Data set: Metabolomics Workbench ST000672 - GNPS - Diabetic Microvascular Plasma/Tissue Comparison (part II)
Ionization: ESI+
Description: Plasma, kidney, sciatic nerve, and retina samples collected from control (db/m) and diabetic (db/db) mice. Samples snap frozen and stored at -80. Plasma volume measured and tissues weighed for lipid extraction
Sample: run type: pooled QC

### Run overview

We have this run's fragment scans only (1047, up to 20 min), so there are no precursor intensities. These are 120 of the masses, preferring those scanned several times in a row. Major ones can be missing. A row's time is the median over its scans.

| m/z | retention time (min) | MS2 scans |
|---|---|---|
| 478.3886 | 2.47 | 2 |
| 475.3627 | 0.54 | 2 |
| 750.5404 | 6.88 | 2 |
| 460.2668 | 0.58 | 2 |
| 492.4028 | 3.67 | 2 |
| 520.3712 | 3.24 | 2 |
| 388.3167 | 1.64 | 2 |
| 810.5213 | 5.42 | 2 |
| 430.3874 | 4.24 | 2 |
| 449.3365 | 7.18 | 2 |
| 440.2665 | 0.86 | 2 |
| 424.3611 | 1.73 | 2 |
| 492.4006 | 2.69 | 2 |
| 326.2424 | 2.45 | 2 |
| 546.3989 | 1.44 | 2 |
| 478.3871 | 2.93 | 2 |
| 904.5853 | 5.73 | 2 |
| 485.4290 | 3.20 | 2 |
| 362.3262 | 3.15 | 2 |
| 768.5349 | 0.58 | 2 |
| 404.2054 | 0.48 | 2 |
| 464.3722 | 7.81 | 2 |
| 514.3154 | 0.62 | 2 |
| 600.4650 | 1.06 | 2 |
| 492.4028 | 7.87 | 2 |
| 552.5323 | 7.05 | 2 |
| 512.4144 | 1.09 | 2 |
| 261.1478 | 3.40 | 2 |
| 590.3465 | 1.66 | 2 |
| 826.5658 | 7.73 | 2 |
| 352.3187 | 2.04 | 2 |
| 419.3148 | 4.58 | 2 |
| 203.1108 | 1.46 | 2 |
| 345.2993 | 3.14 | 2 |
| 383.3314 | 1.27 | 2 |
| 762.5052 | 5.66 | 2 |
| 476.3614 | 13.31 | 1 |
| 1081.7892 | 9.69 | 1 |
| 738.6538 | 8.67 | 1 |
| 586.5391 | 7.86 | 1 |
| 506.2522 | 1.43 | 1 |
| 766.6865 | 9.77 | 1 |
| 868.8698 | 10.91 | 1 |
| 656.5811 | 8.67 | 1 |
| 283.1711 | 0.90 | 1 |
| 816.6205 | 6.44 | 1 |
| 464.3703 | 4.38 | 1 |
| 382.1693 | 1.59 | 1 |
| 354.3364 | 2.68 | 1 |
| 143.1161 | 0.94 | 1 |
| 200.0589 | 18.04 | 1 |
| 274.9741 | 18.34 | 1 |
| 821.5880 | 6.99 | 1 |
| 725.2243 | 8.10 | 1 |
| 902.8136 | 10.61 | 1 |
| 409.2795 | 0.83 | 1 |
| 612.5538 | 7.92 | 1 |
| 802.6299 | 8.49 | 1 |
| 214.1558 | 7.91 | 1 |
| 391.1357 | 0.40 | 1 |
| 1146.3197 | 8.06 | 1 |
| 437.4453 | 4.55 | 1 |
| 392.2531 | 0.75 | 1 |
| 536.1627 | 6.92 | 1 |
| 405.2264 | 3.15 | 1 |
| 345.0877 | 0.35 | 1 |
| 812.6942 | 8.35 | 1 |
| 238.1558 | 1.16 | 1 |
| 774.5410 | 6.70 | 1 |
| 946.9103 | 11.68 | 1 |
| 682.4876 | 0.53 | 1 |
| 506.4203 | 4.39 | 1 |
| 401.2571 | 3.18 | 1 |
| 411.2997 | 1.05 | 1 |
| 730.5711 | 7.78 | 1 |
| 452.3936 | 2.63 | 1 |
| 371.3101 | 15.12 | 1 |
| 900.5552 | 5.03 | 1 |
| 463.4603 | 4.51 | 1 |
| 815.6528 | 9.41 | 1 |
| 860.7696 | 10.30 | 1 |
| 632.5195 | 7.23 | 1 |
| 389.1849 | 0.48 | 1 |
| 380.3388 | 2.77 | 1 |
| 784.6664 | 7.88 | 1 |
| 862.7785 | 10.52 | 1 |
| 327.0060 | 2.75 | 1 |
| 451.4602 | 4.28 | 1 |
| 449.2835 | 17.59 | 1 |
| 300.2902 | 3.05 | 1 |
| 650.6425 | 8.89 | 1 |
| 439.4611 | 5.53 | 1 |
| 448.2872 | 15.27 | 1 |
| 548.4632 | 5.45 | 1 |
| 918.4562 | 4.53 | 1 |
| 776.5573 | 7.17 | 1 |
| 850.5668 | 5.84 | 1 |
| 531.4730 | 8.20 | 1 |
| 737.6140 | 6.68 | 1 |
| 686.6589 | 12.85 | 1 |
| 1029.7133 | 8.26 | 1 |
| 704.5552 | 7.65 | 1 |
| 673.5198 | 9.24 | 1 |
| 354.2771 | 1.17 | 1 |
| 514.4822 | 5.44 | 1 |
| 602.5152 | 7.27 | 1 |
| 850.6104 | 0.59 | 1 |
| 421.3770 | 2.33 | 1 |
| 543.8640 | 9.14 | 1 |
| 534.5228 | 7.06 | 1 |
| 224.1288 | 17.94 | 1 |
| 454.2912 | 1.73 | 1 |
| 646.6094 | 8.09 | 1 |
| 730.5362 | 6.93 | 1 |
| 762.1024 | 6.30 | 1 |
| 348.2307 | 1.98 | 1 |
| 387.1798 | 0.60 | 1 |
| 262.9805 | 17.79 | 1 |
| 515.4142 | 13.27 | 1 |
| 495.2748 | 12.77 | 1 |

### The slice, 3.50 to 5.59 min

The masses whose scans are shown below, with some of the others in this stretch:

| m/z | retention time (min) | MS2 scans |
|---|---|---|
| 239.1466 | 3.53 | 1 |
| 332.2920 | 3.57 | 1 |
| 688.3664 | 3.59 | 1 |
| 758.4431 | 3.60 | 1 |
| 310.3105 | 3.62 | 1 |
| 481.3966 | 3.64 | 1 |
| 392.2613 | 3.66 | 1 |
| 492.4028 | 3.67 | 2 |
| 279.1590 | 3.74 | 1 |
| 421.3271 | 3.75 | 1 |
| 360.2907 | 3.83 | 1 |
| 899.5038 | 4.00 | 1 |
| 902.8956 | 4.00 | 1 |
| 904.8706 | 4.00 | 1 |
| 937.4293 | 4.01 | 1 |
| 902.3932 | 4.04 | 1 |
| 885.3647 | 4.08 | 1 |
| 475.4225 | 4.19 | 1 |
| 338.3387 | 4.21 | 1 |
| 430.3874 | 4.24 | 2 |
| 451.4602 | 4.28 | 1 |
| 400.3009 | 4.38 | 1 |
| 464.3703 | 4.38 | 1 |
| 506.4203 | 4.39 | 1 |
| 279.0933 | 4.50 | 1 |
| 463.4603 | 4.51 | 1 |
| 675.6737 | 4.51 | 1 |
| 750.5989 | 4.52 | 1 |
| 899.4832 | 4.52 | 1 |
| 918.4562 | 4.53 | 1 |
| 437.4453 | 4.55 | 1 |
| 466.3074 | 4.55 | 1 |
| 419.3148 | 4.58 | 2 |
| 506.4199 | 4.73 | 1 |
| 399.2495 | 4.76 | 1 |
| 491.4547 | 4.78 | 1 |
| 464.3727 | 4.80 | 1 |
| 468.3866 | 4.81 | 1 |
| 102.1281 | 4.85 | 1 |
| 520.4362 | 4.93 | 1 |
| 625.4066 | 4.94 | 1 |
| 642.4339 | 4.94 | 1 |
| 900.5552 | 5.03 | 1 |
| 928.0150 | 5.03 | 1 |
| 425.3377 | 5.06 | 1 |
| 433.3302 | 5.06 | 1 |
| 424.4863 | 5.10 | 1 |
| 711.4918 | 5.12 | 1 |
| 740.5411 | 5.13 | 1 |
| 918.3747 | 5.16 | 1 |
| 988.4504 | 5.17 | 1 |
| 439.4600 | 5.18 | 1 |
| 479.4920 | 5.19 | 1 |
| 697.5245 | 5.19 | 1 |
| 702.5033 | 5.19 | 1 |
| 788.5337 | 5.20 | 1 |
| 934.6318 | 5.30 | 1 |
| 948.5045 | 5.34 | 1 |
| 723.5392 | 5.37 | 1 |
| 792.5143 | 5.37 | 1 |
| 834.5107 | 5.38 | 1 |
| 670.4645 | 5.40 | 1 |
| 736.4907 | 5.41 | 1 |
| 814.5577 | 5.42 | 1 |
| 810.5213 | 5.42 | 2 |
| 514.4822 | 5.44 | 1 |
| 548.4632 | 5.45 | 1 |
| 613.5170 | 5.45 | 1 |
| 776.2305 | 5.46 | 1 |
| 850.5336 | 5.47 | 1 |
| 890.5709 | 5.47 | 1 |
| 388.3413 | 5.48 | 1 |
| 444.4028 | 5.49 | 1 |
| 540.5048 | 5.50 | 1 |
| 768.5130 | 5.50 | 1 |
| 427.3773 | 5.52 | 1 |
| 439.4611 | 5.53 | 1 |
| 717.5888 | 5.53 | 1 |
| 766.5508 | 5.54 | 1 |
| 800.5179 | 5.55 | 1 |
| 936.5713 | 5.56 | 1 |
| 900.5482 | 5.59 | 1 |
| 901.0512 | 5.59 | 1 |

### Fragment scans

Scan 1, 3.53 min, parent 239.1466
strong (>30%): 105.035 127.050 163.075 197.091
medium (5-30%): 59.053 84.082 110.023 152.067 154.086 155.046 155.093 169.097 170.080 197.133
No confident match or formula.

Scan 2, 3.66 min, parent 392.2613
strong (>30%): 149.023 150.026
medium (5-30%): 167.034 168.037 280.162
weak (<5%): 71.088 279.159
Best ion formula, uncertain: C19H38NO7+. This spectrum alone may not be enough to confirm it. Confidence 0.62.
Peak assignments:
149.023 = C8H5O3+
167.034 = C8H7O4+

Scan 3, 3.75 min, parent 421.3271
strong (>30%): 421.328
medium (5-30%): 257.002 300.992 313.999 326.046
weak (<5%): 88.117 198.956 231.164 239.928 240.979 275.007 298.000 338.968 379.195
Best ion formula, uncertain: C24H46NaO4+. This ion alone may not settle the call.

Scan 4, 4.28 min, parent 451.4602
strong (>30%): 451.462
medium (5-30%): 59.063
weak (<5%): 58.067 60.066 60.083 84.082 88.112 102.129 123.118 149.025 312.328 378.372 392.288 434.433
C29H59N2O+; most likely C29H58N2O as [M+H]+. No structure assigned.

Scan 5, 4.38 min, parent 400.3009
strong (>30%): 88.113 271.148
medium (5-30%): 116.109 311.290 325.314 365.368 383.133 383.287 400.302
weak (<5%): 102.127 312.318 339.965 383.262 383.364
Small ions: 88.113 C5H14N+. Tentative formulas, best first: C29H38N+ 0.18.

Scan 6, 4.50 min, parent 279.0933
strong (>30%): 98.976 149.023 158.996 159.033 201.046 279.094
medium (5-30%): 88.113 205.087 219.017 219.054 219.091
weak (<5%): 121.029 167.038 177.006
The ion is C18H16OP+. Much of the strong signal is not assigned to this ion.

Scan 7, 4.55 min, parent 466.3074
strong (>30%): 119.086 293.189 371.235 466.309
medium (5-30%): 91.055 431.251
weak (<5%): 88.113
Small ions: 119.086 C9H11+, 91.055 C7H7+. Tentative formulas, best first: C33H40NO+ 0.26; C25H44N3O3S+ 0.18; C26H45NO4P+ 0.10.

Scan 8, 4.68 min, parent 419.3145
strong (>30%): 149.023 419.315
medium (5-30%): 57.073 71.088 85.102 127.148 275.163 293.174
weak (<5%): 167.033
[M+H]+ of C26H42O4; probably Diisononyl phthalate, CC(C)CCCCCCOC(=O)c1ccccc1C(=O)OCCCCCCC(C)C or a near isomer. Confidence 0.76. Likely class: Benzene and substituted derivatives.
Peak assignments:
85.102 = C6H13+
127.148 = C9H19+
149.023 = C8H5O3+
167.033 = C8H7O4+
275.163 = C17H23O3+
293.174 = C17H25O4+
419.315 = C26H43O4+ precursor

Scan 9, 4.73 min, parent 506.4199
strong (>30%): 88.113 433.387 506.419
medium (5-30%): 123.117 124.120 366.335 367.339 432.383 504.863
Small ions: 123.117 C9H15+, 88.113 C5H14N+.

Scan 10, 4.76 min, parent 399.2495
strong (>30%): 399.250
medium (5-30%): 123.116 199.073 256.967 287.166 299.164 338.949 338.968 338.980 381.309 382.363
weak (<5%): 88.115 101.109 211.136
[M+H]+ of C18H39O7P; a weak lead is Tri(butoxyethyl)phosphate, CCCCOCCOP(=O)(OCCOCCCC)OCCOCCCC or something close to it.

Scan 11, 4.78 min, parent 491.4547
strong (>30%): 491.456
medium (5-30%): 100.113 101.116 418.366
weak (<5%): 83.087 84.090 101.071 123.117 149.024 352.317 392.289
[M+H]+ of C31H58N2O2; a weak lead is CCCCCCCCCCCCCCCCCCC1CC(=O)N(C2CC(C)(C)NC(C)(C)C2)C1=O or something close to it. Confidence 0.69.
Peak assignments:
83.087 = C6H11+
100.113 = C6H14N+
123.117 = C9H15+
418.366 = C27H48NO2+ (C4H11N lost)
491.456 = C31H59N2O2+ precursor

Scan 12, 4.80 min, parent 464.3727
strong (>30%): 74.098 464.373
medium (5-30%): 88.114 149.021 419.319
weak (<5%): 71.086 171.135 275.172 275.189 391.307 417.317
Best ion formula, uncertain: C28H50NO4+. This scan alone may not settle the call.

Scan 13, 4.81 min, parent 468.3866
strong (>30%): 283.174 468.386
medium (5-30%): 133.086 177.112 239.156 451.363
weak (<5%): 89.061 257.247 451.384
[M+NH4]+ of C24H50O7; a weak lead is Hexaethylene glycol monododecyl ether, CCCCCCCCCCCCOCCOCCOCCOCCOCCOCCO or something close to it. Confidence 0.51. Likely class: Organooxygen compounds.
Candidates for C24H50O7 [M+NH4]+, with the chance of each:
Hexaethylene glycol monododecyl ether, CCCCCCCCCCCCOCCOCCOCCOCCOCCOCCO, p=0.27
CCCCCCCCCCC(C)OCCOCCOCCOCCOCCOCCO (in silico), p=0.04
CCCCCCCC(CCCC)OCCOCCOCCOCCOCCOCCO, p=0.03
something else, p=0.66
Peak assignments:
283.174 = C12H27O7+
451.363 = C24H51O7+ (NH3 lost)
468.386 = C24H54NO7+ precursor

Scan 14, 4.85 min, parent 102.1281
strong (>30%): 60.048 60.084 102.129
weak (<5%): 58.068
Best ion formula, uncertain: C6H16N+.

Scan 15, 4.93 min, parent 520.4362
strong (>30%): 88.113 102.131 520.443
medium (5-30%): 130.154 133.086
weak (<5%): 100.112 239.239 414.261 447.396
Small ions: 100.112 C6H14N+, 88.113 C5H14N+.

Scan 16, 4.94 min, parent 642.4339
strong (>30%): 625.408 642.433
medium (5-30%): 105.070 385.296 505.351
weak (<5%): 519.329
Best ion formula, uncertain: C38H60NO7+. Confidence 0.51.
Candidates for C38H56O7 [M+NH4]+, with the chance of each:
CCCCCCCCCCCCCCCC(=O)OCC(O)C1OC(c2ccc(C)cc2)OC2COC(c3ccc(C)cc3)OC21 (in silico), p=0.10
something else, p=0.90
Peak assignments:
105.070 = C8H9+
385.296 = C22H41O5+
505.351 = C30H49O6+
625.408 = C38H57O7+ (NH3 lost)
642.433 = C38H60NO7+ precursor

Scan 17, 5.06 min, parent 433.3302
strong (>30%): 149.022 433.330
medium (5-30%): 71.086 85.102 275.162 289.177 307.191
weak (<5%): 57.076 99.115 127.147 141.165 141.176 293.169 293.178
The ion is C27H45O4+. This scan alone may not settle the call. Confidence 0.96.
Peak assignments:
71.086 = C5H11+
85.102 = C6H13+
127.147 = C9H19+
149.022 = C8H5O3+
307.191 = C18H27O4+
433.330 = C27H45O4+ precursor

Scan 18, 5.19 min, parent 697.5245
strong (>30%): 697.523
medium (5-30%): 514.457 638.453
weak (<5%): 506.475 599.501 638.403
Probably SM 32:1;O2, C37H75N2O6P, as [M+Na]+. Confidence 0.82.
Peak assignments:
506.475 = C36H60N+
638.453 = C34H66NNaO6P+ (C3H9N lost)
697.523 = C37H75N2NaO6P+ precursor

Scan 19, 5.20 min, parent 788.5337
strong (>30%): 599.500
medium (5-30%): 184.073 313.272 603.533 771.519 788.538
C42H79NO10P+; most likely C42H75O10P as [M+NH4]+. No structure assigned. Confidence 0.92. Likely class: Glycerophospholipids.
Peak assignments:
184.073 = C5H15NO4P+
313.272 = C19H37O3+
599.500 = C39H67O4+
603.533 = C39H71O4+
771.519 = C42H76O10P+ (NH3 lost)
788.538 = C42H79NO10P+ precursor

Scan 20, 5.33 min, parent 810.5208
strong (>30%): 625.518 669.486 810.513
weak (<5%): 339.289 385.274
Fragments are those of a phosphatidylserine. Mass fits PS 38:5, C44H76NO10P, as [M+H]+.
Peak assignments:
339.289 = C21H39O3+
669.486 = C38H70O7P+

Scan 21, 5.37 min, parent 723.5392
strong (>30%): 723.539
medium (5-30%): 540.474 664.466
A weak lead: SM 34:2;O2, C39H77N2O6P, [M+Na]+. Confidence 0.56.
Peak assignments:
664.466 = C36H68NNaO6P+ (C3H9N lost)
723.539 = C39H77N2NaO6P+ precursor

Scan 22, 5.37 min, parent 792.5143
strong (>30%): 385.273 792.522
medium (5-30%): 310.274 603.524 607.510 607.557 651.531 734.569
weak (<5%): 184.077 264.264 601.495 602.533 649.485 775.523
Best ion formula, uncertain: C44H75NO9P+. This ion alone may not settle the call. Confidence 0.82.
Peak assignments:
184.077 = C12H10NO+
310.274 = C19H36NO2+
792.522 = C44H75NO9P+ precursor

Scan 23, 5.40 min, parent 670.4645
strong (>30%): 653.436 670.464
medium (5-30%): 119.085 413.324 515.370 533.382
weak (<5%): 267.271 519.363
C40H64NO7+; most likely C40H60O7 as [M+NH4]+. No structure assigned.

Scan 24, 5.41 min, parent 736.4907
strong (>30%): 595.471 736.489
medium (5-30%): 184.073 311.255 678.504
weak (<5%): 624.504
The ion is C41H71NO8P+.

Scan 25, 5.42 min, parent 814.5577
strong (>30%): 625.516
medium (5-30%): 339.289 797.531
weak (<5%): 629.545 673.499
PG 38:5, C44H77O10P, [M+NH4]+; phosphatidylglycerol (or its isomer BMP) by its class-specific fragments. Only the total of carbons and double bonds is known.
Peak assignments:
339.289 = C21H39O3+
797.531 = C44H78O10P+ (NH3 lost)

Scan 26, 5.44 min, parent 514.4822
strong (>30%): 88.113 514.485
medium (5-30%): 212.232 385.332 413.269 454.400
Small ions: 88.113 C5H14N+. Tentative formulas, best first: C31H64NO4+ 0.53.

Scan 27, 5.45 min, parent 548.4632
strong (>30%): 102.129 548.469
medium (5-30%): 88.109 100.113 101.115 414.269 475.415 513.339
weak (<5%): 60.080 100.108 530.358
Best ion formula, uncertain: C32H63NNaO4+. This ion alone may not settle the call. Confidence 0.64.
Peak assignments:
60.080 = C3H10N+
100.113 = C6H14N+
102.129 = C6H16N+
548.469 = C32H63NNaO4+ precursor

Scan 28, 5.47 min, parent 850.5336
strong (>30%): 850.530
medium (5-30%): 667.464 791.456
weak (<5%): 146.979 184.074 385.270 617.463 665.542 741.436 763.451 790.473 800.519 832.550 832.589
C48H78NNaO8P+; most likely C48H78NO8P as [M+Na]+. No structure assigned. Confidence 0.84. Likely class: Glycerophospholipids.
Peak assignments:
763.451 = C43H67NNaO7P+•
790.473 = C45H70NNaO7P+ (C3H8O lost)
850.530 = C48H78NNaO8P+ precursor

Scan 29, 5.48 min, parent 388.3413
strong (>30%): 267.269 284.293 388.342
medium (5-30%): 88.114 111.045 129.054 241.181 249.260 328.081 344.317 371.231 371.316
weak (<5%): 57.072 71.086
The ion is C22H46NO4+. Confidence 0.97. Likely class: Fatty Acyls.
Peak assignments:
71.086 = C5H11+
129.054 = C6H9O3+
267.269 = C18H35O+
284.293 = C18H38NO+
344.317 = C20H42NO3+ (C2H4O lost)
371.316 = C22H43O4+ (NH3 lost)
388.342 = C22H46NO4+ precursor

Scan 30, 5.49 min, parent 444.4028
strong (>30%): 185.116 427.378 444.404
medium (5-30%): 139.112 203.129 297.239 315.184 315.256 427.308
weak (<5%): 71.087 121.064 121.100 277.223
C26H54NO4+; most likely C26H50O4 as [M+NH4]+. No structure assigned. Confidence 0.93. Likely class: Fatty Acyls. This scan alone may not settle the call.
Peak assignments:
139.112 = C9H15O+
185.116 = C10H17O3+
203.129 = C10H19O4+
427.378 = C26H51O4+ (NH3 lost)
444.404 = C26H54NO4+ precursor

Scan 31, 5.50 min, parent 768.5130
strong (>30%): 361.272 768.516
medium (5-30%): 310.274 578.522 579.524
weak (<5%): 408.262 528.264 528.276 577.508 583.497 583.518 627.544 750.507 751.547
A weak lead: PS O-36:5, C42H74NO9P, [M+H]+. Confidence 0.53.
Peak assignments:
310.274 = C19H36NO2+
361.272 = C23H37O3+
528.276 = C26H43NO8P+
768.516 = C42H75NO9P+ precursor

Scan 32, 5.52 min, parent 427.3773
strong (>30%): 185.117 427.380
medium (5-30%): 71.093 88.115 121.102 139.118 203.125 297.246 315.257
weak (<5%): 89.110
Elutes with scan 30, and the two masses fit one molecule, C26H50O4, as [M+NH4]+ there and [M+H]+ here. So this ion is probably C26H51O4+.
Candidates for C26H50O4 [M+H]+, with the chance of each:
Dioctyl sebacate, CCCCCCCCOC(=O)CCCCCCCCC(=O)OCCCCCCCC, p=0.29
bis (2ethylhexyl) sebacate, CCCCC(CC)COC(=O)CCCCCCCCC(=O)OCC(CC)CCCC, p=0.13
something else, p=0.58
Peak assignments:
121.102 = C9H13+
185.117 = C10H17O3+
427.380 = C26H51O4+ precursor

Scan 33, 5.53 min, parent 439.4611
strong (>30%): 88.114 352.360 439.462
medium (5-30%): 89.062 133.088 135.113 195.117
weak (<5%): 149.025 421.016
Best ion formula, uncertain: C28H59N2O+. This scan alone may not settle the call.

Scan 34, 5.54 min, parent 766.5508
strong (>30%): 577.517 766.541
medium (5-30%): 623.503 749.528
Best ion formula, uncertain: C40H81NO10P+.
Peak assignments:
577.517 = C37H69O4+
623.503 = C34H72O7P+
749.528 = C40H78O10P+ (NH3 lost)

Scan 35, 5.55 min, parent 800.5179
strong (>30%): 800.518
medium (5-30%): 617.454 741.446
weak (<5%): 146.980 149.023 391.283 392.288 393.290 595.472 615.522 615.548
A weak lead: PC 36:6, C44H76NO8P, [M+Na]+. Confidence 0.59.
Peak assignments:
741.446 = C41H67NaO8P+ (C3H9N lost)
800.518 = C44H76NNaO8P+ precursor

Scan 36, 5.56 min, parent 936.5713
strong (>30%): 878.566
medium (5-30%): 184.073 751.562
Probably PS 48:12, C54H82NO10P, as [M+H]+. Confidence 0.84.
Peak assignments:
184.073 = C5H15NO4P+
878.566 = C52H81NO8P+ (C2H2O2 lost)

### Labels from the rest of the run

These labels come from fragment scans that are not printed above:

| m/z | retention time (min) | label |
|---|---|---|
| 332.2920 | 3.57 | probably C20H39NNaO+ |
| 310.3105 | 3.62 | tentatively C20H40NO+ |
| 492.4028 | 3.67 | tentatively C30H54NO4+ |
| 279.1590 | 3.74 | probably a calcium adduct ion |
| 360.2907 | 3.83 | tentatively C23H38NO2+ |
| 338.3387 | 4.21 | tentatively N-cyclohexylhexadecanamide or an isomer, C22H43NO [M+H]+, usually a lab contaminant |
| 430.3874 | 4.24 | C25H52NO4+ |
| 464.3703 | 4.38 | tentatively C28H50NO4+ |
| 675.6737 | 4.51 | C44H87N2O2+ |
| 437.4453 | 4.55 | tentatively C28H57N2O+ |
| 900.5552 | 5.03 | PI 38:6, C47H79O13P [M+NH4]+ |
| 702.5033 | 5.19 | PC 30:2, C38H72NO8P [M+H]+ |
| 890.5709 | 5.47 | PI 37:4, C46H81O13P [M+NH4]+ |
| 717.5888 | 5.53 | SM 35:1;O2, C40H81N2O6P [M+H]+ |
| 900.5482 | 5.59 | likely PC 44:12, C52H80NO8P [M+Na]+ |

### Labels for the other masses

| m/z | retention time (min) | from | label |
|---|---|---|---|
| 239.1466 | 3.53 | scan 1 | unknown |
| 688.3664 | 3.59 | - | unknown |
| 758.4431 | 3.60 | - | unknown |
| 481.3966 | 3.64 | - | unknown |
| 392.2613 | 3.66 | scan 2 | tentatively C19H38NO7+ |
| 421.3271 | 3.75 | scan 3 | tentatively C24H46NaO4+ |
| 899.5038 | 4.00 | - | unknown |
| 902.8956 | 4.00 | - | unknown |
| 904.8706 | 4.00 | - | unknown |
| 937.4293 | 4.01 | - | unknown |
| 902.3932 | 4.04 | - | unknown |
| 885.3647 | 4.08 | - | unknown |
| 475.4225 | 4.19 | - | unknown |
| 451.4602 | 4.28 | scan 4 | probably C29H58N2O [M+H]+ |
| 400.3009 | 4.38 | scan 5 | unknown |
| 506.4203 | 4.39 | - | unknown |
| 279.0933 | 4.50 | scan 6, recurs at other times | probably C18H16OP+ (the spectrum may be mixed) (perhaps background, or a peak's tail) |
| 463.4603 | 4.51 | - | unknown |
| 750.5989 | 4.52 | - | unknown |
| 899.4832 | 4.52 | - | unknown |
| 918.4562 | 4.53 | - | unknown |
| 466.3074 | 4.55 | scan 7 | unknown |
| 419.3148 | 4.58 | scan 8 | likely Diisononyl phthalate or an isomer, C26H42O4 [M+H]+, usually a lab contaminant |
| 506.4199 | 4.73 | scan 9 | unknown |
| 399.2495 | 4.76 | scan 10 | tentatively Tri(butoxyethyl)phosphate or an isomer, C18H39O7P [M+H]+, usually a lab contaminant |
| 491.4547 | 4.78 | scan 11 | tentatively CCCCCCCCCCCCCCCCCCC1CC(=O)N(C2CC(C)(C)NC(C)(C)C2)C1=O or an isomer, C31H58N2O2 [M+H]+, usually a lab contaminant |
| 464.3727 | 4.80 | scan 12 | tentatively C28H50NO4+ |
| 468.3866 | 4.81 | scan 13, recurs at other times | tentatively Hexaethylene glycol monododecyl ether or an isomer, C24H50O7 [M+NH4]+, usually a lab contaminant (perhaps background, or a peak's tail) |
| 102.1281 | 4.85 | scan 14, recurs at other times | tentatively C6H16N+ (perhaps background, or a peak's tail) |
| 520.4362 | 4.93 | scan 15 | unknown |
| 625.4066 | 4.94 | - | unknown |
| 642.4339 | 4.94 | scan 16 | tentatively C38H60NO7+ |
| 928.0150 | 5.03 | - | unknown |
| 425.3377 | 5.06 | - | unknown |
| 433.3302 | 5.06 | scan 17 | probably C27H45O4+ |
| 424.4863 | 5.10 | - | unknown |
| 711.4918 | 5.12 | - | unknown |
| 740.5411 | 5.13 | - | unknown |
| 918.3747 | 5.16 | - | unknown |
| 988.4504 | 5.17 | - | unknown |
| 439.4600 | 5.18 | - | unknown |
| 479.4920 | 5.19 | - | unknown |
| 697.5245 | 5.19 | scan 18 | likely SM 32:1;O2, C37H75N2O6P [M+Na]+ |
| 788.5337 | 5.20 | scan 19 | probably C42H75O10P [M+NH4]+ |
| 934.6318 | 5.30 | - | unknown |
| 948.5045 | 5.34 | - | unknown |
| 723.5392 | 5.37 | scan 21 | tentatively SM 34:2;O2, C39H77N2O6P [M+Na]+ |
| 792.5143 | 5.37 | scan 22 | tentatively C44H75NO9P+ |
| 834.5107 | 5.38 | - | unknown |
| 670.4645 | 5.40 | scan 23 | probably C40H60O7 [M+NH4]+ |
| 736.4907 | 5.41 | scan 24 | probably C41H71NO8P+ |
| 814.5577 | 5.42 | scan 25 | PG 38:5 or its isomer BMP, C44H77O10P [M+NH4]+ |
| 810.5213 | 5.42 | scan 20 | PS 38:5, C44H76NO10P [M+H]+ |
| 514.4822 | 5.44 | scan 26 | unknown |
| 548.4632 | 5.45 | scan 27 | tentatively C32H63NNaO4+ |
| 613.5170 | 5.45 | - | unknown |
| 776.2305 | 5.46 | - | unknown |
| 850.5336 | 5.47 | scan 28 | probably C48H78NO8P [M+Na]+ |
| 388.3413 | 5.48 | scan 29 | C22H46NO4+ |
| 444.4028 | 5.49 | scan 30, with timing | probably [M+NH4]+ of the molecule that gives 427.3773 (C26H50O4) |
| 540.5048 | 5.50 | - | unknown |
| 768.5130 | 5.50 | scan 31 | tentatively PS O-36:5, C42H74NO9P [M+H]+ |
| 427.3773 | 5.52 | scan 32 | probably C26H50O4 [M+H]+ |
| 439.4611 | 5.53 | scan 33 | tentatively C28H59N2O+ |
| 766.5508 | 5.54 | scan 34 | tentatively C40H81NO10P+ |
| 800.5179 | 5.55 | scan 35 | tentatively PC 36:6, C44H76NO8P [M+Na]+ |
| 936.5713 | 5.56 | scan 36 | likely PS 48:12, C54H82NO10P [M+H]+ |
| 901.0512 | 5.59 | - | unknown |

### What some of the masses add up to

- At 5.52 min, 2 masses probably come from one molecule, C26H50O4: 427.3773 [M+H]+ and 444.4028 [M+NH4]+.